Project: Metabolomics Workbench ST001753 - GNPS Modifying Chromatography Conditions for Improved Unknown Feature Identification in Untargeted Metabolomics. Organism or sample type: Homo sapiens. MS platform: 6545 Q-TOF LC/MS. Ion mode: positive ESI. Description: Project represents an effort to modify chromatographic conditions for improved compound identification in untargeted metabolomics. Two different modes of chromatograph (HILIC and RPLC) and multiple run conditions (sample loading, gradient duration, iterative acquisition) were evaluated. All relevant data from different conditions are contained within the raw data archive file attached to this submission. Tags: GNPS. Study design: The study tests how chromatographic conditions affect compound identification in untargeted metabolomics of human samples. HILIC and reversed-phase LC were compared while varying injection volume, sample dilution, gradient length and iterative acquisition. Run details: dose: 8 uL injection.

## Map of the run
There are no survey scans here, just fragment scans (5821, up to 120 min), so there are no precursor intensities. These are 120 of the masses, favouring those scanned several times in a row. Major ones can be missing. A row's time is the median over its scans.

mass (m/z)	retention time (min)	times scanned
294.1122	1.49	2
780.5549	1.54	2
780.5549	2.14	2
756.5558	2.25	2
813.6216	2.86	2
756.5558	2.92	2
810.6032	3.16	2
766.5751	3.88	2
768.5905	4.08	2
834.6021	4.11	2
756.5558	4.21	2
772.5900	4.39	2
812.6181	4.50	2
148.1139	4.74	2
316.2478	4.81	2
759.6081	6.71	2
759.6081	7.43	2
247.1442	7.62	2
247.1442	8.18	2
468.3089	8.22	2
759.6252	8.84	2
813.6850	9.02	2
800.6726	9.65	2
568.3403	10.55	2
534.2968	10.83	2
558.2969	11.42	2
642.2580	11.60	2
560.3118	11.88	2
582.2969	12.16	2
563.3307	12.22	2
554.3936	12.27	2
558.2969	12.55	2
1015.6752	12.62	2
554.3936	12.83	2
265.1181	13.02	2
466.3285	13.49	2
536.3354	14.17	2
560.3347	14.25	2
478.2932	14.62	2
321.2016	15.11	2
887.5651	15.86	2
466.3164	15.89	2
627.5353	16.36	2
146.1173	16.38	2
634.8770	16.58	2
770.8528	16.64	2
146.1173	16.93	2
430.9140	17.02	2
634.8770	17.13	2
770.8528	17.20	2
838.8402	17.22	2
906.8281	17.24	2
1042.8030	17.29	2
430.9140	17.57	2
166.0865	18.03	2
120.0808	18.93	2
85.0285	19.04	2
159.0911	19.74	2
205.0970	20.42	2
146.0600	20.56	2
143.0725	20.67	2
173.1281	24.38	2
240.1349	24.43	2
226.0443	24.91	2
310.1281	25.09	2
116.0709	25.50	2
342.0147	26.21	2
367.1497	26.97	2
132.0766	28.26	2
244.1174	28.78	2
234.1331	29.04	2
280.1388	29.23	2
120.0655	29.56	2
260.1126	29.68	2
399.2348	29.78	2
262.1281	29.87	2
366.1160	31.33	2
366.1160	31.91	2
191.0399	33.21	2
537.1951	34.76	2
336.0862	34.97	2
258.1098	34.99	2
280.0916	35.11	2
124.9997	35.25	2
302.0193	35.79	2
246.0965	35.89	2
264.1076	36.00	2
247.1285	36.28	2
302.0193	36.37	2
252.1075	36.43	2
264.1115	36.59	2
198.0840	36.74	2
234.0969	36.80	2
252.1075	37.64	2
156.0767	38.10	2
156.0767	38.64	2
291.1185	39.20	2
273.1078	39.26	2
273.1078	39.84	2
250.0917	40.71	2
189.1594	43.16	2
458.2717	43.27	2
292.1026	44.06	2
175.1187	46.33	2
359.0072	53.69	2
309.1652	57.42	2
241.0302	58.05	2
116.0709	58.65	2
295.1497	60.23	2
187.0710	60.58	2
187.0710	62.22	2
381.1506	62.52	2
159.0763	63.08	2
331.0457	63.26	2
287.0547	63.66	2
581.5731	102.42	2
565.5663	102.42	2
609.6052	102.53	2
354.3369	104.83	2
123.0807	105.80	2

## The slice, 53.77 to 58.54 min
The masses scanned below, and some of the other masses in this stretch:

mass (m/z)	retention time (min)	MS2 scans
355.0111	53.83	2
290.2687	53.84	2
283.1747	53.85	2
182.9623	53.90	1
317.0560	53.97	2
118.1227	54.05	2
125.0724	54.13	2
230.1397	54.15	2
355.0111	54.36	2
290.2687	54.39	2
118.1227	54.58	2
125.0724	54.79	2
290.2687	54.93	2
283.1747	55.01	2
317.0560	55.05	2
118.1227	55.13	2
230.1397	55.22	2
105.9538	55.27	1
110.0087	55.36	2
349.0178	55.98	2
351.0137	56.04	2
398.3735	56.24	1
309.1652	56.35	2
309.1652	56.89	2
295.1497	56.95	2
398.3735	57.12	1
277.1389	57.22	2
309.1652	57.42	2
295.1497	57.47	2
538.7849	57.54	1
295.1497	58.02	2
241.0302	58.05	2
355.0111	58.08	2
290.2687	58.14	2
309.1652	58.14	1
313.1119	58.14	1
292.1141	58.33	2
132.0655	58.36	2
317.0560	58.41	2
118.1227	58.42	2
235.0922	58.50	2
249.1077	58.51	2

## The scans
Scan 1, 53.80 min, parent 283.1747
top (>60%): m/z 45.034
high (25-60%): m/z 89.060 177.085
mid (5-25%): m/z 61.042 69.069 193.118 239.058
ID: C12H27O7+; most likely C12H26O7 as [M+H]+. No structure assigned. (p = 0.82). Class: Organooxygen compounds. This scan alone may not settle the call.
Chance of each structure for C12H26O7 [M+H]+: Hexaethylene glycol, OCCOCCOCCOCCOCCOCCO: 31% | something else: 69%
Peak assignments: 45.034 C2H5O+ | 89.060 C4H9O2+

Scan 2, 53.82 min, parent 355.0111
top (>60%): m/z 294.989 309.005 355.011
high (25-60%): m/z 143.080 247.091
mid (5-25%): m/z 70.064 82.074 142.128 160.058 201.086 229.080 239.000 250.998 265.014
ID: Precursor loses CH2O2 to 309.005, C2H4O2 to 294.989. Low-mass fragments fit 70.064 C4H8N+. Commonly read as 70.064 (proline immonium), though other structures fit. Candidate ion formulas, none certain: C14H16BrN2O2S+, score 0.42.

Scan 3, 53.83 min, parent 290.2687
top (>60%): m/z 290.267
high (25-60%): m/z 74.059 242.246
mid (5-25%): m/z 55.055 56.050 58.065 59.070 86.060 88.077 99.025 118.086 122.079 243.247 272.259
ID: Composition C16H36NO3+; not identified further. (p = 1.00).
Peak assignments: 55.055 C4H7+ | 56.050 C3H6N+ | 58.065 C3H8N+ | 74.059 C3H8NO+ | 86.060 C4H8NO+ | 88.077 C4H10NO+ | 118.086 C5H12NO2+ | 272.259 C16H34NO2+ (loss of H2O) | 290.267 C16H36NO3+ (precursor)

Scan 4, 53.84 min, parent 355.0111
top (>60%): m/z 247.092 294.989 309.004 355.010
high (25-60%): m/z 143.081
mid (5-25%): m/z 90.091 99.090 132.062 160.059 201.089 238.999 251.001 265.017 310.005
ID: Precursor loses CH2O2 to 309.004, C2H4O2 to 294.989. Low-mass fragments fit 90.091 C4H12NO+.

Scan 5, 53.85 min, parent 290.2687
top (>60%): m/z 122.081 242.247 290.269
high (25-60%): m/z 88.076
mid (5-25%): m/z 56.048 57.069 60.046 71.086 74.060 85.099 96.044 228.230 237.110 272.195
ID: [M+H]+ of C16H35NO3; a weak lead is N,N-bis(2-hydroxyethyl)dodecan-1-amine oxide, CCCCCCCCCCCC[N+]([O-])(CCO)CCO or something close to it. (p = 0.51).
Chance of each structure for C16H35NO3 [M+H]+: N,N-bis(2-hydroxyethyl)dodecan-1-amine oxide, CCCCCCCCCCCC[N+]([O-])(CCO)CCO: 30% | something else: 70%
Peak assignments: 57.069 C4H9+ | 71.086 C5H11+ | 74.060 C3H8NO+ | 88.076 C4H10NO+ | 122.081 C4H12NO3+ | 242.247 C15H32NO+ (loss of CH4O2) | 290.269 C16H36NO3+ (precursor)

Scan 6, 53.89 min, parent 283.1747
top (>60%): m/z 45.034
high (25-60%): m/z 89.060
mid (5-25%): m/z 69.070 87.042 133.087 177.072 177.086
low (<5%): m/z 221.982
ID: [M+H]+ of C12H26O7; best candidate, uncertain: Hexaethylene glycol, OCCOCCOCCOCCOCCOCCO. (p = 0.68).
Chance of each structure for C12H26O7 [M+H]+: Hexaethylene glycol, OCCOCCOCCOCCOCCOCCO: 68% | something else: 32%
Peak assignments: 45.034 C2H5O+ | 69.070 C5H9+ | 89.060 C4H9O2+

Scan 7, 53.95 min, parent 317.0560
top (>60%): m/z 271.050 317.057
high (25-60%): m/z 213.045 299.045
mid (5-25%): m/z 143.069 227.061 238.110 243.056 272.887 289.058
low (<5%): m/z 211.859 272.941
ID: Precursor loses H2O to 299.045, CH2O2 to 271.050, C2H2O3 to 243.056. Candidate ion formulas, none certain: C10H13N4O6S+, score 0.24; C13H14N2NaO4S+, score 0.09.

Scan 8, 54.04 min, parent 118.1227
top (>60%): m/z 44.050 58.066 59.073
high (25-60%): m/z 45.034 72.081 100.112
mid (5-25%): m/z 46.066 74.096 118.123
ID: Likely N,N-Diethylethanolamine, CCN(CC)CCO (C6H15NO, [M+H]+). (p = 0.80).
Chance of each structure for C6H15NO [M+H]+: N,N-Diethylethanolamine, CCN(CC)CCO: 80% | something else: 20%
Peak assignments: 44.050 C2H6N+ (loss of C4H10O) | 45.034 C2H5O+ (loss of C4H11N) | 46.066 C2H8N+ (loss of C4H8O) | 58.066 C3H8N+ (loss of C3H8O) | 72.081 C4H10N+ (loss of C2H6O) | 74.096 C4H12N+ (loss of C2H4O) | 100.112 C6H14N+ (loss of H2O) | 118.123 C6H16NO+ (precursor)

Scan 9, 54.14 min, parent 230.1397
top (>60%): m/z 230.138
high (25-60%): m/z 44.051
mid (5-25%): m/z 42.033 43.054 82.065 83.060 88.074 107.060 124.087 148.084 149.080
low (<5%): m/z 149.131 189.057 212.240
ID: Low-mass fragments fit 107.060 C6H7N2+, 83.060 C4H7N2+, 82.065 C5H8N+, 43.054 C3H7+, 42.033 C2H4N+.

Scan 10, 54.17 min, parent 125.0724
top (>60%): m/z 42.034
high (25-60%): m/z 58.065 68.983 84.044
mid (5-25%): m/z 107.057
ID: Low-mass fragments fit 58.065 C3H8N+, 42.034 C2H4N+.

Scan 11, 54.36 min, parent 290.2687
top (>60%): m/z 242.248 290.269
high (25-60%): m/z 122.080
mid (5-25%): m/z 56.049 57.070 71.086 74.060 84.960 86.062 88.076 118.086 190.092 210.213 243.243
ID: [M+H]+ of C16H35NO3; a weak lead is N,N-bis(2-hydroxyethyl)dodecan-1-amine oxide, CCCCCCCCCCCC[N+]([O-])(CCO)CCO or something close to it. (p = 0.53).
Peak assignments: 56.049 C3H6N+ | 57.070 C4H9+ | 71.086 C5H11+ | 74.060 C3H8NO+ | 88.076 C4H10NO+ | 118.086 C5H12NO2+ | 122.080 C4H12NO3+ | 242.248 C15H32NO+ (loss of CH4O2) | 290.269 C16H36NO3+ (precursor)

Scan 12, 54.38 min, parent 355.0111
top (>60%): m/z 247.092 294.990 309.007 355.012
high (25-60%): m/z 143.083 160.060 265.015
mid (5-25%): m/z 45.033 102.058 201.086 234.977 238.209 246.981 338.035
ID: Precursor loses C2H4O2 to 294.990. Low-mass fragments fit 45.033 C2H5O+.

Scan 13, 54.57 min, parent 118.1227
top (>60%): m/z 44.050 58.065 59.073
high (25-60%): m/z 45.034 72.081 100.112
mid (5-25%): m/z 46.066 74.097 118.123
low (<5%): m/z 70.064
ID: Likely N,N-Diethylethanolamine, CCN(CC)CCO (C6H15NO, [M+H]+). (p = 0.80).
Chance of each structure for C6H15NO [M+H]+: N,N-Diethylethanolamine, CCN(CC)CCO: 80% | something else: 20%
Peak assignments: 44.050 C2H6N+ (loss of C4H10O) | 45.034 C2H5O+ (loss of C4H11N) | 58.065 C3H8N+ (loss of C3H8O) | 72.081 C4H10N+ (loss of C2H6O) | 74.097 C4H12N+ (loss of C2H4O) | 100.112 C6H14N+ (loss of H2O) | 118.123 C6H16NO+ (precursor)

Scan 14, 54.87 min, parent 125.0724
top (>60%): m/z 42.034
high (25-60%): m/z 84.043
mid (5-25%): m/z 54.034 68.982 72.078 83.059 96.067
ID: Low-mass fragments fit 54.034 C3H4N+, 42.034 C2H4N+.

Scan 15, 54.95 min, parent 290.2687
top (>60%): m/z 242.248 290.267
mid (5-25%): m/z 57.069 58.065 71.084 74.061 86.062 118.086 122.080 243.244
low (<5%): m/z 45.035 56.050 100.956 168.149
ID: [M+H]+ of C16H35NO3; a weak lead is N,N-bis(2-hydroxyethyl)dodecan-1-amine oxide, CCCCCCCCCCCC[N+]([O-])(CCO)CCO or something close to it. (p = 0.51).
Chance of each structure for C16H35NO3 [M+H]+: N,N-bis(2-hydroxyethyl)dodecan-1-amine oxide, CCCCCCCCCCCC[N+]([O-])(CCO)CCO: 30% | something else: 70%
Peak assignments: 56.050 C3H6N+ | 57.069 C4H9+ | 58.065 C3H8N+ | 74.061 C3H8NO+ | 118.086 C5H12NO2+ | 122.080 C4H12NO3+ | 242.248 C15H32NO+ (loss of CH4O2) | 290.267 C16H36NO3+ (precursor)

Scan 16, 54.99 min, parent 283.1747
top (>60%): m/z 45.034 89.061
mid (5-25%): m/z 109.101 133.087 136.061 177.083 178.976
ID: Tentative composition C12H27O7+. This ion alone may not settle the call. (p = 0.58).
Peak assignments: 45.034 C2H5O+ | 109.101 C8H13+ | 133.087 C6H13O3+

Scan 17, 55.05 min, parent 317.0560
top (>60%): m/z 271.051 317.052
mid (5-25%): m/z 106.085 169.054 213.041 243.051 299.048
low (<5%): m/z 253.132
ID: Precursor loses CH2O2 to 271.051. Candidate ion formulas, none certain: C10H13N4O6S+, score 0.16.

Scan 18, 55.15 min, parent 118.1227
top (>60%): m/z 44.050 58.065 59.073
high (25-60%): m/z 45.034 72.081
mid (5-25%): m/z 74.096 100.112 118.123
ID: Likely N,N-Diethylethanolamine, CCN(CC)CCO (C6H15NO, [M+H]+). (p = 0.80). Class: Organonitrogen compounds.
Chance of each structure for C6H15NO [M+H]+: N,N-Diethylethanolamine, CCN(CC)CCO: 80% | something else: 20%
Peak assignments: 44.050 C2H6N+ (loss of C4H10O) | 45.034 C2H5O+ (loss of C4H11N) | 58.065 C3H8N+ (loss of C3H8O) | 72.081 C4H10N+ (loss of C2H6O) | 74.096 C4H12N+ (loss of C2H4O) | 100.112 C6H14N+ (loss of H2O) | 118.123 C6H16NO+ (precursor)

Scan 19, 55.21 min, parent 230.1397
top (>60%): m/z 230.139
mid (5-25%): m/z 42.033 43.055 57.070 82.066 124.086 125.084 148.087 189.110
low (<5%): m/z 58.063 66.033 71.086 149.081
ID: Tentative composition C12H16N5+. (p = 0.67).
Peak assignments: 42.033 C2H4N+ | 43.055 C3H7+ | 57.070 C4H9+ | 66.033 C4H4N+ | 71.086 C5H11+ | 82.066 C5H8N+ | 124.086 C6H10N3+ | 148.087 C8H10N3+ (loss of C4H6N2) | 149.081 C7H9N4+ (loss of C5H7N) | 230.139 C12H16N5+ (precursor)

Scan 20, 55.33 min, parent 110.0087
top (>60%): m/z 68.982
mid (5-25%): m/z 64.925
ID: Reads as inorganic or metal-containing ion. This scan alone may not settle the call. (p = 0.69)

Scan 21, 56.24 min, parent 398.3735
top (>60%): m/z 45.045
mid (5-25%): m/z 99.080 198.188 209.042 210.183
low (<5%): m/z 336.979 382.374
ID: Candidate ion formulas, none certain: C23H48N3O2+, score 0.32.

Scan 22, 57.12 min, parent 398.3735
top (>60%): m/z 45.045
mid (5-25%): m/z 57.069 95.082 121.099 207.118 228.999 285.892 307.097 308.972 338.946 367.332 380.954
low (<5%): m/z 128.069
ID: Precursor loses CH5N to 367.332. Low-mass fragments fit 57.069 C4H9+. Candidate ion formulas, none certain: C23H48N3O2+, score 0.22.

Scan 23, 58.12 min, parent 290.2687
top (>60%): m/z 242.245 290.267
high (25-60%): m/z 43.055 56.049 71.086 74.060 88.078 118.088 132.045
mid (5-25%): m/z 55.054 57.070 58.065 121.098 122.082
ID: Tentative composition C16H36NO3+.

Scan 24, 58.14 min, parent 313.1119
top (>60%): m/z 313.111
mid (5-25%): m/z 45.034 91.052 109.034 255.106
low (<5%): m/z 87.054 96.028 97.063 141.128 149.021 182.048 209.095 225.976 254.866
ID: [M+Na]+ of C10H18N4O6; best candidate, uncertain: NC(=O)CN(CCN(CC(N)=O)CC(=O)O)CC(=O)O. (p = 0.56).
Chance of each structure for C10H18N4O6 [M+Na]+: NC(=O)CN(CCN(CC(N)=O)CC(=O)O)CC(=O)O: 56% | something else: 44%
Peak assignments: 45.034 C2H5O+ | 96.028 CH6NO4+ | 97.063 C4H10NaO+ | 149.021 C6H6NaO3+ | 255.106 C8H16N4NaO4+ (loss of C2H2O2) | 313.111 C10H18N4NaO6+ (precursor)

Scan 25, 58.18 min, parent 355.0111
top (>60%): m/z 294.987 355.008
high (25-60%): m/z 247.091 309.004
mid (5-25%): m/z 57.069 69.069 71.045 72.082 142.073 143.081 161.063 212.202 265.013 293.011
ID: Precursor loses CH2O2 to 309.004. Low-mass fragments fit 143.081 C6H11N2O2+, 69.069 C5H9+, 57.069 C4H9+.

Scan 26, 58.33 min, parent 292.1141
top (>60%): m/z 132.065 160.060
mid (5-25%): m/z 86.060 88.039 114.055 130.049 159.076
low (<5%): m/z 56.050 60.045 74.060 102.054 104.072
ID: [M+H]+ of C10H17N3O7; best candidate, uncertain: NC(=O)CN(CCN(CC(=O)O)CC(=O)O)CC(=O)O. (p = 0.69).
Chance of each structure for C10H17N3O7 [M+H]+: NC(=O)CN(CCN(CC(=O)O)CC(=O)O)CC(=O)O: 69% | something else: 31%
Peak assignments: 56.050 C3H6N+ | 60.045 C2H6NO+ | 74.060 C3H8NO+ | 86.060 C4H8NO+ | 88.039 C3H6NO2+ | 114.055 C5H8NO2+ | 130.049 C5H8NO3+ | 132.065 C5H10NO3+ | 159.076 C6H11N2O3+ | 160.060 C6H10NO4+

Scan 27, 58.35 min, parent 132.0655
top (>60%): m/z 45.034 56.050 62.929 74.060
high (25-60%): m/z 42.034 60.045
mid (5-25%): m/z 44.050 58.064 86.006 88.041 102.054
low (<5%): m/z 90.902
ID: C5H10NO3+; most likely C5H9NO3 as [M+H]+. No structure assigned. (p = 0.89).
Peak assignments: 42.034 C2H4N+ (loss of C3H6O3) | 44.050 C2H6N+ (loss of C3H4O3) | 45.034 C2H5O+ (loss of C3H5NO2) | 56.050 C3H6N+ (loss of C2H4O3) | 58.064 C3H8N+ (loss of C2H2O3) | 60.045 C2H6NO+ (loss of C3H4O2) | 74.060 C3H8NO+ (loss of C2H2O2) | 102.054 C4H8NO2+ (loss of CH2O)

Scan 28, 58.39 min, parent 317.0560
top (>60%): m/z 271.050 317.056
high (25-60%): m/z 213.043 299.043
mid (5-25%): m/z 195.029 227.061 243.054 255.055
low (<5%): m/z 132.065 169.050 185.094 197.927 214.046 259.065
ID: Precursor loses CH2O2 to 271.050, C2H2O3 to 243.054. Candidate ion formulas, none certain: C9H19O8P2+, score 0.52; C10H13N4O6S+, score 0.28. The first would be C9H18O8P2 as [M+H]+. Assuming C9H19O8P2+: fragments: 299.043 C9H17O7P2+, 271.050 C8H17O6P2+, 255.055 C8H17O5P2+, 243.054 C7H17O5P2+, 213.043 C6H15O4P2+, 195.029 C9H7O5+, 185.094 C6H18O4P+.

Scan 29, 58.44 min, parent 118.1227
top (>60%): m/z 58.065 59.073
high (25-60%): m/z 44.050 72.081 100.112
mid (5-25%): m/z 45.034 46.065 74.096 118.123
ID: Likely N,N-Diethylethanolamine, CCN(CC)CCO (C6H15NO, [M+H]+). (p = 0.80).
Chance of each structure for C6H15NO [M+H]+: N,N-Diethylethanolamine, CCN(CC)CCO: 80% | something else: 20%
Peak assignments: 44.050 C2H6N+ (loss of C4H10O) | 45.034 C2H5O+ (loss of C4H11N) | 46.065 C2H8N+ (loss of C4H8O) | 58.065 C3H8N+ (loss of C3H8O) | 72.081 C4H10N+ (loss of C2H6O) | 74.096 C4H12N+ (loss of C2H4O) | 100.112 C6H14N+ (loss of H2O) | 118.123 C6H16NO+ (precursor)

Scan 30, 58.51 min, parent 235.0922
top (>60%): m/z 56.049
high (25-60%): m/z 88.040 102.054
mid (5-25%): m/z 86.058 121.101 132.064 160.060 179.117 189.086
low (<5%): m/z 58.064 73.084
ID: [M+H]+ of C8H14N2O6; a weak lead is Ethylenediaminetriacetic acid, O=C(O)CNCCN(CC(=O)O)CC(=O)O or something close to it. (p = 0.52). Class: Carboxylic acids and derivatives.
Chance of each structure for C8H14N2O6 [M+H]+: Ethylenediaminetriacetic acid, O=C(O)CNCCN(CC(=O)O)CC(=O)O: 40% | something else: 60%
Peak assignments: 56.049 C3H6N+ | 88.040 C3H6NO2+ | 102.054 C4H8NO2+ | 160.060 C6H10NO4+ (loss of C2H5NO2) | 189.086 C7H13N2O4+ (loss of CH2O2)

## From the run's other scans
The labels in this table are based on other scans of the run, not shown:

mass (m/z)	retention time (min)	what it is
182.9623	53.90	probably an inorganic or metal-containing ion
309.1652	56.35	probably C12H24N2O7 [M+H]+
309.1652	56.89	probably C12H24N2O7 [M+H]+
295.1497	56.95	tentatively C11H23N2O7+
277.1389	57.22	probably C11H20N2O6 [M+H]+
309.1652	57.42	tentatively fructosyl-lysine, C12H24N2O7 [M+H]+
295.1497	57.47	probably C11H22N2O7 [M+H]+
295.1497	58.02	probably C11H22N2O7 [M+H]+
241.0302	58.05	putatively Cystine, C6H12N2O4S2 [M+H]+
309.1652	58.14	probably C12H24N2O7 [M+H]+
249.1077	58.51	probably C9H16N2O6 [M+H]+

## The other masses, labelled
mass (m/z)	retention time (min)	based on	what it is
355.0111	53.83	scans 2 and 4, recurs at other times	unassigned (perhaps background, or a peak's tail)
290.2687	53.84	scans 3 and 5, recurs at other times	tentatively N,N-bis(2-hydroxyethyl)dodecan-1-amine oxide or an isomer, C16H35NO3 [M+H]+, usually a lab contaminant (perhaps background, or a peak's tail)
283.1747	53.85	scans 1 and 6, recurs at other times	tentatively Hexaethylene glycol, C12H26O7 [M+H]+, usually a lab contaminant (perhaps background, or a peak's tail)
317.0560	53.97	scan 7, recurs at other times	unassigned (perhaps background, or a peak's tail)
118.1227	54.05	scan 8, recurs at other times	likely N,N-Diethylethanolamine, C6H15NO [M+H]+, usually a lab contaminant (perhaps background, or a peak's tail)
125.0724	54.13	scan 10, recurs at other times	unassigned (perhaps background, or a peak's tail)
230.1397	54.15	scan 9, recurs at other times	unassigned (perhaps background, or a peak's tail)
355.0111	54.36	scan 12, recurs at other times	unassigned (perhaps background, or a peak's tail)
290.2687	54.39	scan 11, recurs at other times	tentatively N,N-bis(2-hydroxyethyl)dodecan-1-amine oxide or an isomer, C16H35NO3 [M+H]+, usually a lab contaminant (perhaps background, or a peak's tail)
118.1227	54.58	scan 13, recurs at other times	likely N,N-Diethylethanolamine, C6H15NO [M+H]+, usually a lab contaminant (perhaps background, or a peak's tail)
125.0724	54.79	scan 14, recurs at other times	unassigned (perhaps background, or a peak's tail)
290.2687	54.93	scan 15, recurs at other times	tentatively N,N-bis(2-hydroxyethyl)dodecan-1-amine oxide or an isomer, C16H35NO3 [M+H]+, usually a lab contaminant (perhaps background, or a peak's tail)
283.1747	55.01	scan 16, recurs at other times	tentatively C12H27O7+ (perhaps background, or a peak's tail)
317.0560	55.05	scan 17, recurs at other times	unassigned (perhaps background, or a peak's tail)
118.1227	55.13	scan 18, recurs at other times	likely N,N-Diethylethanolamine, C6H15NO [M+H]+, usually a lab contaminant (perhaps background, or a peak's tail)
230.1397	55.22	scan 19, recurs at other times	tentatively C12H16N5+ (perhaps background, or a peak's tail)
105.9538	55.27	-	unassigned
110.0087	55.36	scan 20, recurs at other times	probably an inorganic or metal-containing ion (perhaps background, or a peak's tail)
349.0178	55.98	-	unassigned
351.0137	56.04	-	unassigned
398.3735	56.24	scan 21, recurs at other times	unassigned (perhaps background, or a peak's tail)
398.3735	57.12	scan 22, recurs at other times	unassigned (perhaps background, or a peak's tail)
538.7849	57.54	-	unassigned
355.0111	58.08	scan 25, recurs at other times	unassigned (perhaps background, or a peak's tail)
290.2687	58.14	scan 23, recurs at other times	tentatively C16H36NO3+ (perhaps background, or a peak's tail)
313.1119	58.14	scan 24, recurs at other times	tentatively NC(=O)CN(CCN(CC(N)=O)CC(=O)O)CC(=O)O, C10H18N4O6 [M+Na]+ (perhaps background, or a peak's tail)
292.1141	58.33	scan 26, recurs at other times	tentatively NC(=O)CN(CCN(CC(=O)O)CC(=O)O)CC(=O)O, C10H17N3O7 [M+H]+, usually a lab contaminant (perhaps background, or a peak's tail)
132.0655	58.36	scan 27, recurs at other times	probably C5H9NO3 [M+H]+ (perhaps background, or a peak's tail)
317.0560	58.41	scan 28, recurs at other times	unassigned (perhaps background, or a peak's tail)
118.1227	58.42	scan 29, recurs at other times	likely N,N-Diethylethanolamine, C6H15NO [M+H]+, usually a lab contaminant (perhaps background, or a peak's tail)
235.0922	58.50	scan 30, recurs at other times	tentatively Ethylenediaminetriacetic acid or an isomer, C8H14N2O6 [M+H]+ (perhaps background, or a peak's tail)